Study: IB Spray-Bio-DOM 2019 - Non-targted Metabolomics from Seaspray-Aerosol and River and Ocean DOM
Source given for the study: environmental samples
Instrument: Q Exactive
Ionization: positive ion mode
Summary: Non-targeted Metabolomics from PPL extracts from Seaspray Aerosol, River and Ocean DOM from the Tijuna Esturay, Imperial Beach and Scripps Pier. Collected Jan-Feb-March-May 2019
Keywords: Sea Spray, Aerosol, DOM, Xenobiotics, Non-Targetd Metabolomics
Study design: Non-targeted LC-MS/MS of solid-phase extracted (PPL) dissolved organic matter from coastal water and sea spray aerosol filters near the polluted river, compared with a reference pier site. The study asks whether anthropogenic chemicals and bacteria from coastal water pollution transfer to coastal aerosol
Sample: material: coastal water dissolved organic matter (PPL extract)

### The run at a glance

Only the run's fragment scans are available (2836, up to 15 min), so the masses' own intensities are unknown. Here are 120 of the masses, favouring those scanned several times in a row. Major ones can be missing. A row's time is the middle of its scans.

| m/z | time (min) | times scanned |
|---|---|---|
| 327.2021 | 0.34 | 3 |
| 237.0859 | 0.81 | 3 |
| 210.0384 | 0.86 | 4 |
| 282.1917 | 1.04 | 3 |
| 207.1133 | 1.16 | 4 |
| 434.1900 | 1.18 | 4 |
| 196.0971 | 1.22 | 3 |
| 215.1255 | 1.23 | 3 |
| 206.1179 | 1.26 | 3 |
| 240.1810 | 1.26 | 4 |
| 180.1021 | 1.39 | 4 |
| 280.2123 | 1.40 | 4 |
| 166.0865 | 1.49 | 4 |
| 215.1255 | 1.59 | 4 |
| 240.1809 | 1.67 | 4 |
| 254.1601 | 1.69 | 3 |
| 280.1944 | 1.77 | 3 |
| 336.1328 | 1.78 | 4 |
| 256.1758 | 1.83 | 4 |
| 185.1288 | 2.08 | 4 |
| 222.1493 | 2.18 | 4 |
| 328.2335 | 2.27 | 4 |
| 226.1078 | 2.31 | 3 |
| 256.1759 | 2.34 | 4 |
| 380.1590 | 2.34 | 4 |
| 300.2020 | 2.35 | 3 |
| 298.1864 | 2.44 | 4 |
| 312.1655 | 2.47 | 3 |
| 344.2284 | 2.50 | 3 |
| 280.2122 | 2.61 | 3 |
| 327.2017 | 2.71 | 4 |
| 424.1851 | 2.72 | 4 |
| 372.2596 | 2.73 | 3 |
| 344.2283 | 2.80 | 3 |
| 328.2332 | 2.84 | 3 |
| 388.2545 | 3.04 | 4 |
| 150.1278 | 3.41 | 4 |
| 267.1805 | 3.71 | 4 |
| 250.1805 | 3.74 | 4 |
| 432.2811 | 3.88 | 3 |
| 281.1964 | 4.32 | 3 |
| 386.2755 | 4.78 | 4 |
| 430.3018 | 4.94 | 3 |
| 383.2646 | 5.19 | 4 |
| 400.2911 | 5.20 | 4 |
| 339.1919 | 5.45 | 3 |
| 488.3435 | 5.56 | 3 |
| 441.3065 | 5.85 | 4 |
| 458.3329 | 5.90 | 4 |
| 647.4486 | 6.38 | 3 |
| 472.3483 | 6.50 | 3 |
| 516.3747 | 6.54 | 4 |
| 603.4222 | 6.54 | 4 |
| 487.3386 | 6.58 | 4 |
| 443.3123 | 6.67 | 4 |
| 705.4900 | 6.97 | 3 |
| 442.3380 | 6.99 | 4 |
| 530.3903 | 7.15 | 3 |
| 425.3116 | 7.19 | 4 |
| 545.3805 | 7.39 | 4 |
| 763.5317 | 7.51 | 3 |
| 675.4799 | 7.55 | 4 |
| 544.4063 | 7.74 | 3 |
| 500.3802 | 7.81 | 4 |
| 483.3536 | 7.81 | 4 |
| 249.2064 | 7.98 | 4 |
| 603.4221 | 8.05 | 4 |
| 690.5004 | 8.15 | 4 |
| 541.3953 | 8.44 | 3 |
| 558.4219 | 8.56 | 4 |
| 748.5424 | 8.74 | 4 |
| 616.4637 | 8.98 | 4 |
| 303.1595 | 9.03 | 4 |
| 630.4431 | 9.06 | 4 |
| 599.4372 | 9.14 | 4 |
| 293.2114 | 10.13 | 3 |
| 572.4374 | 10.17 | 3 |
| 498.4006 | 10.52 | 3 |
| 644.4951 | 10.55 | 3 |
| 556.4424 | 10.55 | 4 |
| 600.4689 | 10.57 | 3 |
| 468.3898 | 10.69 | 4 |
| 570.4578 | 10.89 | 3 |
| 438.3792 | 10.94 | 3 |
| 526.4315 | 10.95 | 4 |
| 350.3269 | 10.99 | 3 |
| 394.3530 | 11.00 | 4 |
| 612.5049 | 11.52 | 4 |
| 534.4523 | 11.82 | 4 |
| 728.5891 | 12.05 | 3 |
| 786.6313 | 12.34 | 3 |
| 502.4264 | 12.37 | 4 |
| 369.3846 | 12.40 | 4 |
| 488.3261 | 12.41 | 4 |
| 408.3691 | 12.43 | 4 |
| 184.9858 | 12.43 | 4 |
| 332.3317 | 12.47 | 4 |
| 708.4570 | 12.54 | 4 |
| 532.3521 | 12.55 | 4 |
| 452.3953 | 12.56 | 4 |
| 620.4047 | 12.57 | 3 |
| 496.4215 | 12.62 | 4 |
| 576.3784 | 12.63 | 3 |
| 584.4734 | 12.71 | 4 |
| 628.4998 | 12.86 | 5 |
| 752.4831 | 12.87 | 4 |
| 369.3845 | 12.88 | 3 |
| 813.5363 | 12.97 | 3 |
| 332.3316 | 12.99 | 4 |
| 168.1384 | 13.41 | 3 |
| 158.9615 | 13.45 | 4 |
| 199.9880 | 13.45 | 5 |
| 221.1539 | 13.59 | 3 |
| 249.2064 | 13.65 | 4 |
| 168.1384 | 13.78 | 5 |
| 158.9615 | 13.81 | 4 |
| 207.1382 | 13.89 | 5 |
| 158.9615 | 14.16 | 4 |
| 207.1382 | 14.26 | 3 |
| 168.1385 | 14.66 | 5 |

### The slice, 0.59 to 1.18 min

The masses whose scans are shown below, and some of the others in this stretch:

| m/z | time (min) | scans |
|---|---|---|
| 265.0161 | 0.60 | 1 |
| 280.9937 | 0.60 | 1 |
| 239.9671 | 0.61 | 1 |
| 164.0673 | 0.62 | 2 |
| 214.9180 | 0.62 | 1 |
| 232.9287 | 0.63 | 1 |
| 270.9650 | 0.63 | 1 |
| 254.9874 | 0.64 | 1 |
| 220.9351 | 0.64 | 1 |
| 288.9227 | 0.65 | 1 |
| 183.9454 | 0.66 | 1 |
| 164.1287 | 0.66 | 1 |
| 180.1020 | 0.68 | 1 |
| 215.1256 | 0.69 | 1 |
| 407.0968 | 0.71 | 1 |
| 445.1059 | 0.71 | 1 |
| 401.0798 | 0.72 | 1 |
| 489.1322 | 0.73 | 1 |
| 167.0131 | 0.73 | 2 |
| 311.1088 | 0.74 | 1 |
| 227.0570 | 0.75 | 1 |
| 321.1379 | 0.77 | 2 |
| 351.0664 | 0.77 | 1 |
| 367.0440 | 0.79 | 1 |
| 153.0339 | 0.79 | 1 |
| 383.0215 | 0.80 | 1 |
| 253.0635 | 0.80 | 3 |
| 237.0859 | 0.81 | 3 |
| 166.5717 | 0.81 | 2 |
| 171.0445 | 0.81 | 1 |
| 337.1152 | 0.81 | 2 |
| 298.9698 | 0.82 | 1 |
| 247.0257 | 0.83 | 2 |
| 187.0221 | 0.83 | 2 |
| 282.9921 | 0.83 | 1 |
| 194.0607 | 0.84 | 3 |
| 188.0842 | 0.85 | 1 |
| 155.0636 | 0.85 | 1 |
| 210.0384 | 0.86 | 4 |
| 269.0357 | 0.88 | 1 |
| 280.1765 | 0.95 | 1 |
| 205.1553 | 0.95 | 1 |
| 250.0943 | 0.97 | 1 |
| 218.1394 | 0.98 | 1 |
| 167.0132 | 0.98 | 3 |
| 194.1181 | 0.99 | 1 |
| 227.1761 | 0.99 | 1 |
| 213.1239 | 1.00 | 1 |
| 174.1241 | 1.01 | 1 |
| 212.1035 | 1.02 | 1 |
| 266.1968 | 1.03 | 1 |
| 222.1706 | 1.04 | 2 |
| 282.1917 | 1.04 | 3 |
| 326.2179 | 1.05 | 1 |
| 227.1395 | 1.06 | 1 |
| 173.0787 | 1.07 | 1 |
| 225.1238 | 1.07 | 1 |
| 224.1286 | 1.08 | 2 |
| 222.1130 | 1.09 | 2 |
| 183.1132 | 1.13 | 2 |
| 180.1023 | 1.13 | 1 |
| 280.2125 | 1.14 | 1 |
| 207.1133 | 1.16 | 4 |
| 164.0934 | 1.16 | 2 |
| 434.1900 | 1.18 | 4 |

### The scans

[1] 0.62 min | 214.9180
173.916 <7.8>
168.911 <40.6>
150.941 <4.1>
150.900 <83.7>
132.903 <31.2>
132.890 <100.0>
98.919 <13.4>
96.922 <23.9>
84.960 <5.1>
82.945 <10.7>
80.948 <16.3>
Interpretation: Reads as inorganic or metal-containing ion.

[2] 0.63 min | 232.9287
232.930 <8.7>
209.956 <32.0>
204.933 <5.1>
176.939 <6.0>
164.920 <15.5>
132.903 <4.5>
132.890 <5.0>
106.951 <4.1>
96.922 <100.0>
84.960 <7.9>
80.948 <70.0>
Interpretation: Reads as inorganic or metal-containing ion.

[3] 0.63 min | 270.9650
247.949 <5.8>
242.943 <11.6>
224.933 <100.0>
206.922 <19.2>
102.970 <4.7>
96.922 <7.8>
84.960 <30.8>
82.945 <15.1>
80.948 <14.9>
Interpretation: Reads as inorganic or metal-containing ion.

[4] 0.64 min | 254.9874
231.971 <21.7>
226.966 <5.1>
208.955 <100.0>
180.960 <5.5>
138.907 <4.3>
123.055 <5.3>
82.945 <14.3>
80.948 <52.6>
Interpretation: Reads as inorganic or metal-containing ion.

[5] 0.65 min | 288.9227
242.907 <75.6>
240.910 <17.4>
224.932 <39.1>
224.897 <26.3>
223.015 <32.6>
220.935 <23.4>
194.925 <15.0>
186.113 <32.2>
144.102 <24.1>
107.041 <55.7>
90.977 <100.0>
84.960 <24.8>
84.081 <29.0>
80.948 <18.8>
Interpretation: Reads as inorganic or metal-containing ion. A better scan would help confirm this.

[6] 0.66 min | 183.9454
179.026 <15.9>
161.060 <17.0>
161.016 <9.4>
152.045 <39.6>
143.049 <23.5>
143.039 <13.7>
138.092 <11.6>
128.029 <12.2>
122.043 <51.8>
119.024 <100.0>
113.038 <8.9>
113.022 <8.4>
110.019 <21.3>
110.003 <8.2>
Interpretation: Formula: undetermined. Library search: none.

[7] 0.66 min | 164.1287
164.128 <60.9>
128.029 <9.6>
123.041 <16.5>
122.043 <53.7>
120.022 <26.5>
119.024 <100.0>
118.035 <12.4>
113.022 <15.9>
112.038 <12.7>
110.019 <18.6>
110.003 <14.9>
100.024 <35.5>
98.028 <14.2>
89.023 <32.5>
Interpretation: Ion formula probably C7H18NO3+. A better scan would help confirm this. Some main peaks are unassigned, so the spectrum may be mixed.

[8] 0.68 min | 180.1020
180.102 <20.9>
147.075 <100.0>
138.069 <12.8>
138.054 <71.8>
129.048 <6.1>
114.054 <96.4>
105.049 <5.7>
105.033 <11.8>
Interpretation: Composition C10H14NO2+; not identified further. A better scan would help confirm this.

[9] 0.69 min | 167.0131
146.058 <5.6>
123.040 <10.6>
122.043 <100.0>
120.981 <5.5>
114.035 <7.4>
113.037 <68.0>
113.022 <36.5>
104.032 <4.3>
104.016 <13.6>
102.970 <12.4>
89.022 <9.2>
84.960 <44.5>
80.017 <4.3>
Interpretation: Reads as inorganic or metal-containing ion. A better scan would help confirm this.

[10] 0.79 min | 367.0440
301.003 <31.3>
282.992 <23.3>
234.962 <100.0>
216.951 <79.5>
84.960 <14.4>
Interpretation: Reads as inorganic or metal-containing ion.

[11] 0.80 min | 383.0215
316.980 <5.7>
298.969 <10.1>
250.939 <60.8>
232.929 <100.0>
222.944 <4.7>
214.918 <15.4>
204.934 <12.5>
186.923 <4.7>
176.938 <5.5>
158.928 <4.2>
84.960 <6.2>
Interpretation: Reads as inorganic or metal-containing ion.

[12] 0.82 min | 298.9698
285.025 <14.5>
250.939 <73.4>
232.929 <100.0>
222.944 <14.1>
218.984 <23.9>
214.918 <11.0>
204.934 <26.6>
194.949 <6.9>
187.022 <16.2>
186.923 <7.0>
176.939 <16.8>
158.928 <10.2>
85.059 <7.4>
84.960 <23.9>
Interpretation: Reads as inorganic or metal-containing ion.

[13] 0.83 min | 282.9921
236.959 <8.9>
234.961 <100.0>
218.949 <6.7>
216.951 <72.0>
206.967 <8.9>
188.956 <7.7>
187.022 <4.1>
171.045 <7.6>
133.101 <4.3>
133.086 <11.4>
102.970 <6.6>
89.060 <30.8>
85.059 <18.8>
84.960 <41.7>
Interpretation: Formula: undetermined. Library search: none.

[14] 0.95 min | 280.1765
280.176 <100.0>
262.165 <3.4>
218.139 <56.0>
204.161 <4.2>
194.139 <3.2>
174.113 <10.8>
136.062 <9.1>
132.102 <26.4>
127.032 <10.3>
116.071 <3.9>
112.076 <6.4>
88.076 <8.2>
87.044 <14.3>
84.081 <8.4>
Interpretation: Candidate ion formulas, none certain: C12H26NO6+, score 0.61. If C12H26NO6+: peaks explained: 262.165 C12H24NO5+, 218.139 C10H20NO4+, 204.161 C10H22NO3+, 194.139 C8H20NO4+, 174.113 C8H16NO3+, 132.102 C6H14NO2+, 116.071 C5H10NO2+, 112.076 C6H10NO+, 88.076 C4H10NO+, 87.044 C4H7O2+, 84.081 C5H10N+. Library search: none.

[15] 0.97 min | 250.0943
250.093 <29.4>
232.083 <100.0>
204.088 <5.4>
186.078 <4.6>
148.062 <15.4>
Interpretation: C10H12N5O3+; most likely C10H11N5O3 as [M+H]+. No structure assigned.
Ranked candidates for C10H11N5O3 [M+H]+:
  O=C(O)C(=CCNc1ncnc2nc[nH]c12)CO (in silico) (8%)
  8,5'-Cyclo-2'-deoxyadenosine, Nc1ncnc2c1nc1n2C2CC(O)C(O2)C1O (6%)
  none of these (86%)
Peak assignments:
  250.093 precursor
  232.083 C10H10N5O2+
  204.088 C9H10N5O+
  186.078 C9H8N5+
  148.062 C6H6N5+

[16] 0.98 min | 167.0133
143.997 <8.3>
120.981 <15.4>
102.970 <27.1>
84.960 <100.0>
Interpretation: Reads as inorganic or metal-containing ion.

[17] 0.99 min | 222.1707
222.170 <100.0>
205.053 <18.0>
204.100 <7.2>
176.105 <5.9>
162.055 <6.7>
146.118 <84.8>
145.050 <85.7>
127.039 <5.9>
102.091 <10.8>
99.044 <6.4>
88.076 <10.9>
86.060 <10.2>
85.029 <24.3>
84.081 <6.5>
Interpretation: C10H24NO4+; most likely C10H23NO4 as [M+H]+. No structure assigned. A better scan would help confirm this.
Peak assignments:
  222.170 precursor
  146.118 C7H16NO2+
  102.091 C5H12NO+
  99.044 C5H7O2+
  88.076 C4H10NO+
  86.060 C4H8NO+
  85.029 C4H5O2+
  84.081 C5H10N+

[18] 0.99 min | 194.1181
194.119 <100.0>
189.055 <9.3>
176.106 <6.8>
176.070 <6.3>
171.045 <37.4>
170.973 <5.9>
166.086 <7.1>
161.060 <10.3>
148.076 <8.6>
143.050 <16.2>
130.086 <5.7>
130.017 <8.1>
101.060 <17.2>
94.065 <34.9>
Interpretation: Ion formula probably C11H16NO2+. A better scan would help confirm this.

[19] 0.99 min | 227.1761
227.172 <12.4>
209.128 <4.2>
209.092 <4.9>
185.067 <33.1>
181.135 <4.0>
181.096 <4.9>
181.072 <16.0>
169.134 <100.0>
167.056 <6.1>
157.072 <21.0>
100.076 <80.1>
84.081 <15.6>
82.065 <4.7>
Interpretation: Ion formula probably C12H23N2O2+.
Peak assignments:
  169.134 C9H17N2O+
  100.076 C5H10NO+
  84.081 C5H10N+
  82.065 C5H8N+

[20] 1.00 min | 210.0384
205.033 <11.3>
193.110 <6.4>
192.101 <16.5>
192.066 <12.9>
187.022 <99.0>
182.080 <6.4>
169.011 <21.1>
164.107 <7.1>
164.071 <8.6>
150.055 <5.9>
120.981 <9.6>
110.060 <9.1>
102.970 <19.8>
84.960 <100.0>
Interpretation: By mass alone: 110.060 C6H8NO+. Formula: undetermined. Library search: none.

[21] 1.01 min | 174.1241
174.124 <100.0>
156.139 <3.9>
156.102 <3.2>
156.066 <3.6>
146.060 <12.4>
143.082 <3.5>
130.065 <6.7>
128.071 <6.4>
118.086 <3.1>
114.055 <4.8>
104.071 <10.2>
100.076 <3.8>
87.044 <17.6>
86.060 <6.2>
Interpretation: C7H16N3O2+; most likely C7H15N3O2 as [M+H]+. No structure assigned.
Ranked candidates for C7H15N3O2 [M+H]+:
  CN=C(NC)NCCCC(=O)O (in silico) (20%)
  none of these (80%)
Peak assignments:
  174.124 precursor
  143.082 C6H11N2O2+
  128.071 C6H10NO2+
  118.086 C5H12NO2+
  114.055 C5H8NO2+
  104.071 C4H10NO2+
  100.076 C5H10NO+
  87.044 C4H7O2+
  86.060 C4H8NO+

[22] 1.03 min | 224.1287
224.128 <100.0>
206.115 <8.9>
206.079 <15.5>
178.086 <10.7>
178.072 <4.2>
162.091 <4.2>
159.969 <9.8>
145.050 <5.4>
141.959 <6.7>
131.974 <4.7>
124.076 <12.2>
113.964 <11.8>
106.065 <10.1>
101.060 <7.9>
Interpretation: Composition C12H18NO3+; not identified further. A better scan would help confirm this.

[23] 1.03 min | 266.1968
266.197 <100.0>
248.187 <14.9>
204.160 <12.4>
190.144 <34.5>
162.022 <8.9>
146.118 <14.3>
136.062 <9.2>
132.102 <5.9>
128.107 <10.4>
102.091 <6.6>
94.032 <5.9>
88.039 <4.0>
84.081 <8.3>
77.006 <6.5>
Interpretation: Ion formula probably C12H28NO5+.
Peak assignments:
  266.197 precursor
  204.160 C10H22NO3+
  190.144 C9H20NO3+
  146.118 C7H16NO2+
  132.102 C6H14NO2+
  128.107 C7H14NO+
  102.091 C5H12NO+
  88.039 C3H6NO2+
  84.081 C5H10N+

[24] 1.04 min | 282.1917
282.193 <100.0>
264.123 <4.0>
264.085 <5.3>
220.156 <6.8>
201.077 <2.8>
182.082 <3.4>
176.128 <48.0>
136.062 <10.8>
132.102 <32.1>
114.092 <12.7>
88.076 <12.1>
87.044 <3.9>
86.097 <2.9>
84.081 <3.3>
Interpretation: C12H28NO6+; most likely C12H27NO6 as [M+H]+. No structure assigned.
Peak assignments:
  282.193 precursor
  220.156 C10H22NO4+
  176.128 C8H18NO3+
  132.102 C6H14NO2+
  114.092 C6H12NO+
  88.076 C4H10NO+
  87.044 C4H7O2+
  86.097 C5H12N+
  84.081 C5H10N+

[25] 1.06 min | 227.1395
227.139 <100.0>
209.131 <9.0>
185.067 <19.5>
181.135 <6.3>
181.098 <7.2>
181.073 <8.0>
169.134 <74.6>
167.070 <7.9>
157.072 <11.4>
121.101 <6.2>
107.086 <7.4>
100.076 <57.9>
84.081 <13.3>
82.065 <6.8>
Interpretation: Ion formula probably C11H19N2O3+.
Peak assignments:
  227.139 precursor
  181.135 C10H17N2O+
  181.098 C9H13N2O2+
  181.073 C9H11NO3+•
  169.134 C9H17N2O+
  167.070 C9H11O3+
  121.101 C9H13+
  107.086 C8H11+
  100.076 C5H10NO+
  84.081 C5H10N+
  82.065 C5H8N+

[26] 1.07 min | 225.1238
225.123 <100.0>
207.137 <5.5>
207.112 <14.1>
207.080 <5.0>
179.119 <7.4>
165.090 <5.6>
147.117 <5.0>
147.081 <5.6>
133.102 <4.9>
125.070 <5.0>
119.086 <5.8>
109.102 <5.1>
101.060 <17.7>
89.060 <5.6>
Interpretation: Ion formula probably C11H17N2O3+.
Ranked candidates for C11H16N2O3 [M+H]+:
  Butalbital, C=CCC1(CC(C)C)C(=O)NC(=O)NC1=O (10%)
  Talbutal, C=CCC1(C(C)CC)C(=O)NC(=O)NC1=O (4%)
  none of these (86%)
Peak assignments:
  225.123 precursor
  207.112 C11H15N2O2+
  147.081 C10H11O+
  125.070 C6H9N2O+
  119.086 C9H11+
  109.102 C8H13+
  101.060 C5H9O2+

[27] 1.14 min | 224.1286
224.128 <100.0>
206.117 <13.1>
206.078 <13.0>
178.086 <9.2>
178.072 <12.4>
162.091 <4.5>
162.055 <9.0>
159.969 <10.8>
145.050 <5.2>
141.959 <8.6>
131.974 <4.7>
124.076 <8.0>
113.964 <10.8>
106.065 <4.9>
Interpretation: Composition C12H18NO3+; not identified further.

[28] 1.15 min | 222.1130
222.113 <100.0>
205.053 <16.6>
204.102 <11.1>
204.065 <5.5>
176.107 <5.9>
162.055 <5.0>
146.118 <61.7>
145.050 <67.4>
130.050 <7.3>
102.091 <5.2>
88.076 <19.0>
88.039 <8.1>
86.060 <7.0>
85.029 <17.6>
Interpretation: Ion formula probably C12H16NO3+.

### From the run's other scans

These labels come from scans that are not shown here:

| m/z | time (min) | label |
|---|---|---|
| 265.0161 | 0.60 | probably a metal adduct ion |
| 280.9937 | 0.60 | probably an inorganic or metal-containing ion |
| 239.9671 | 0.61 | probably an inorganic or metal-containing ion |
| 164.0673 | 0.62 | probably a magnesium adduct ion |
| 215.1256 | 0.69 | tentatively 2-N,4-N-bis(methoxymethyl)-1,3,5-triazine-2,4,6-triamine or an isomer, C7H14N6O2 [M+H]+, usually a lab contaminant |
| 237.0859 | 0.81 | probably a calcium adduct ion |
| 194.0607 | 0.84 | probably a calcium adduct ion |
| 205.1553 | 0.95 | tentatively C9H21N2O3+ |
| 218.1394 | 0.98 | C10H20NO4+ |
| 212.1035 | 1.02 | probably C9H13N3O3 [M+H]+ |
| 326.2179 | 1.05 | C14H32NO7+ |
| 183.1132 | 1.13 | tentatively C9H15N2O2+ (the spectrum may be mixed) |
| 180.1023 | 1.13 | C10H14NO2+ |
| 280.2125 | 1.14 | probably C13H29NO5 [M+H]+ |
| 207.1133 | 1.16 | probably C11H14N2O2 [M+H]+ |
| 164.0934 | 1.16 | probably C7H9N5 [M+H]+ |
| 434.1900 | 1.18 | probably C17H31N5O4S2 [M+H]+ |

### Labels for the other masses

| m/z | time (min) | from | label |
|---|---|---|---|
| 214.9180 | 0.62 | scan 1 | probably an inorganic or metal-containing ion |
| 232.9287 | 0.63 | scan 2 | probably an inorganic or metal-containing ion |
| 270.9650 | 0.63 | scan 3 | probably an inorganic or metal-containing ion |
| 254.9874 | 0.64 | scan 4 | probably an inorganic or metal-containing ion |
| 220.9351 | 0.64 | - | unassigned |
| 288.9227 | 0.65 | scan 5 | probably an inorganic or metal-containing ion |
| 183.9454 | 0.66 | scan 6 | unassigned |
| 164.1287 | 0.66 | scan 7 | tentatively C7H18NO3+ (the spectrum may be mixed) |
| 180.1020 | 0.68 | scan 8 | probably C10H14NO2+ |
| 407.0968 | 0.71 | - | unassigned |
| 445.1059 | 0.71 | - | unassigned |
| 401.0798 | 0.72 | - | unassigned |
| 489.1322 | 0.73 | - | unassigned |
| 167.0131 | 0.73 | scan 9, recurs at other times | probably an inorganic or metal-containing ion (perhaps background, or a peak's tail) |
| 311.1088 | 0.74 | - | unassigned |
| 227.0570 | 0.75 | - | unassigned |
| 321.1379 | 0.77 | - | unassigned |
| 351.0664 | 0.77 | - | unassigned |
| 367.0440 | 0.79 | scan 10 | probably an inorganic or metal-containing ion |
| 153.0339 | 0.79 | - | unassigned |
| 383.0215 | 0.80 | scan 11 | probably an inorganic or metal-containing ion |
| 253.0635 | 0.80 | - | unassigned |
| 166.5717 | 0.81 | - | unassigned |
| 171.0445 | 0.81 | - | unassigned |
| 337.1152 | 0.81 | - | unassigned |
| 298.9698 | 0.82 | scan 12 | probably an inorganic or metal-containing ion |
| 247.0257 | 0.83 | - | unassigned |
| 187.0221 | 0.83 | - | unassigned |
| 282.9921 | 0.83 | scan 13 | unassigned |
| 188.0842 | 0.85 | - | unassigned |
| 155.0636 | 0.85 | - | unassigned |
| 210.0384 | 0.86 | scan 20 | unassigned |
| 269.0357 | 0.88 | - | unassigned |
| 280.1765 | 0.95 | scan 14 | unassigned |
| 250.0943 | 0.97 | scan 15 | probably C10H11N5O3 [M+H]+ |
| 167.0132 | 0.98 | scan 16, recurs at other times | probably an inorganic or metal-containing ion (perhaps background, or a peak's tail) |
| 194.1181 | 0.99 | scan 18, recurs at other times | tentatively C11H16NO2+ (perhaps background, or a peak's tail) |
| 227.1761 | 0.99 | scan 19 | tentatively C12H23N2O2+ |
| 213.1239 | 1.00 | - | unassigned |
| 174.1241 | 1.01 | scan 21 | probably C7H15N3O2 [M+H]+ |
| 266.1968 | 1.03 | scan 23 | tentatively C12H28NO5+ |
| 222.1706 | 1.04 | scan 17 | probably C10H23NO4 [M+H]+ |
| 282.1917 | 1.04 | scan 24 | probably C12H27NO6 [M+H]+ |
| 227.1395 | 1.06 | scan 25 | tentatively C11H19N2O3+ |
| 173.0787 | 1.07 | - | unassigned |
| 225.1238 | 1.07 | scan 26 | tentatively C11H17N2O3+ |
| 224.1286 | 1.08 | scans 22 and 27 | probably C12H18NO3+ |
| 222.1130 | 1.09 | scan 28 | tentatively C12H16NO3+ |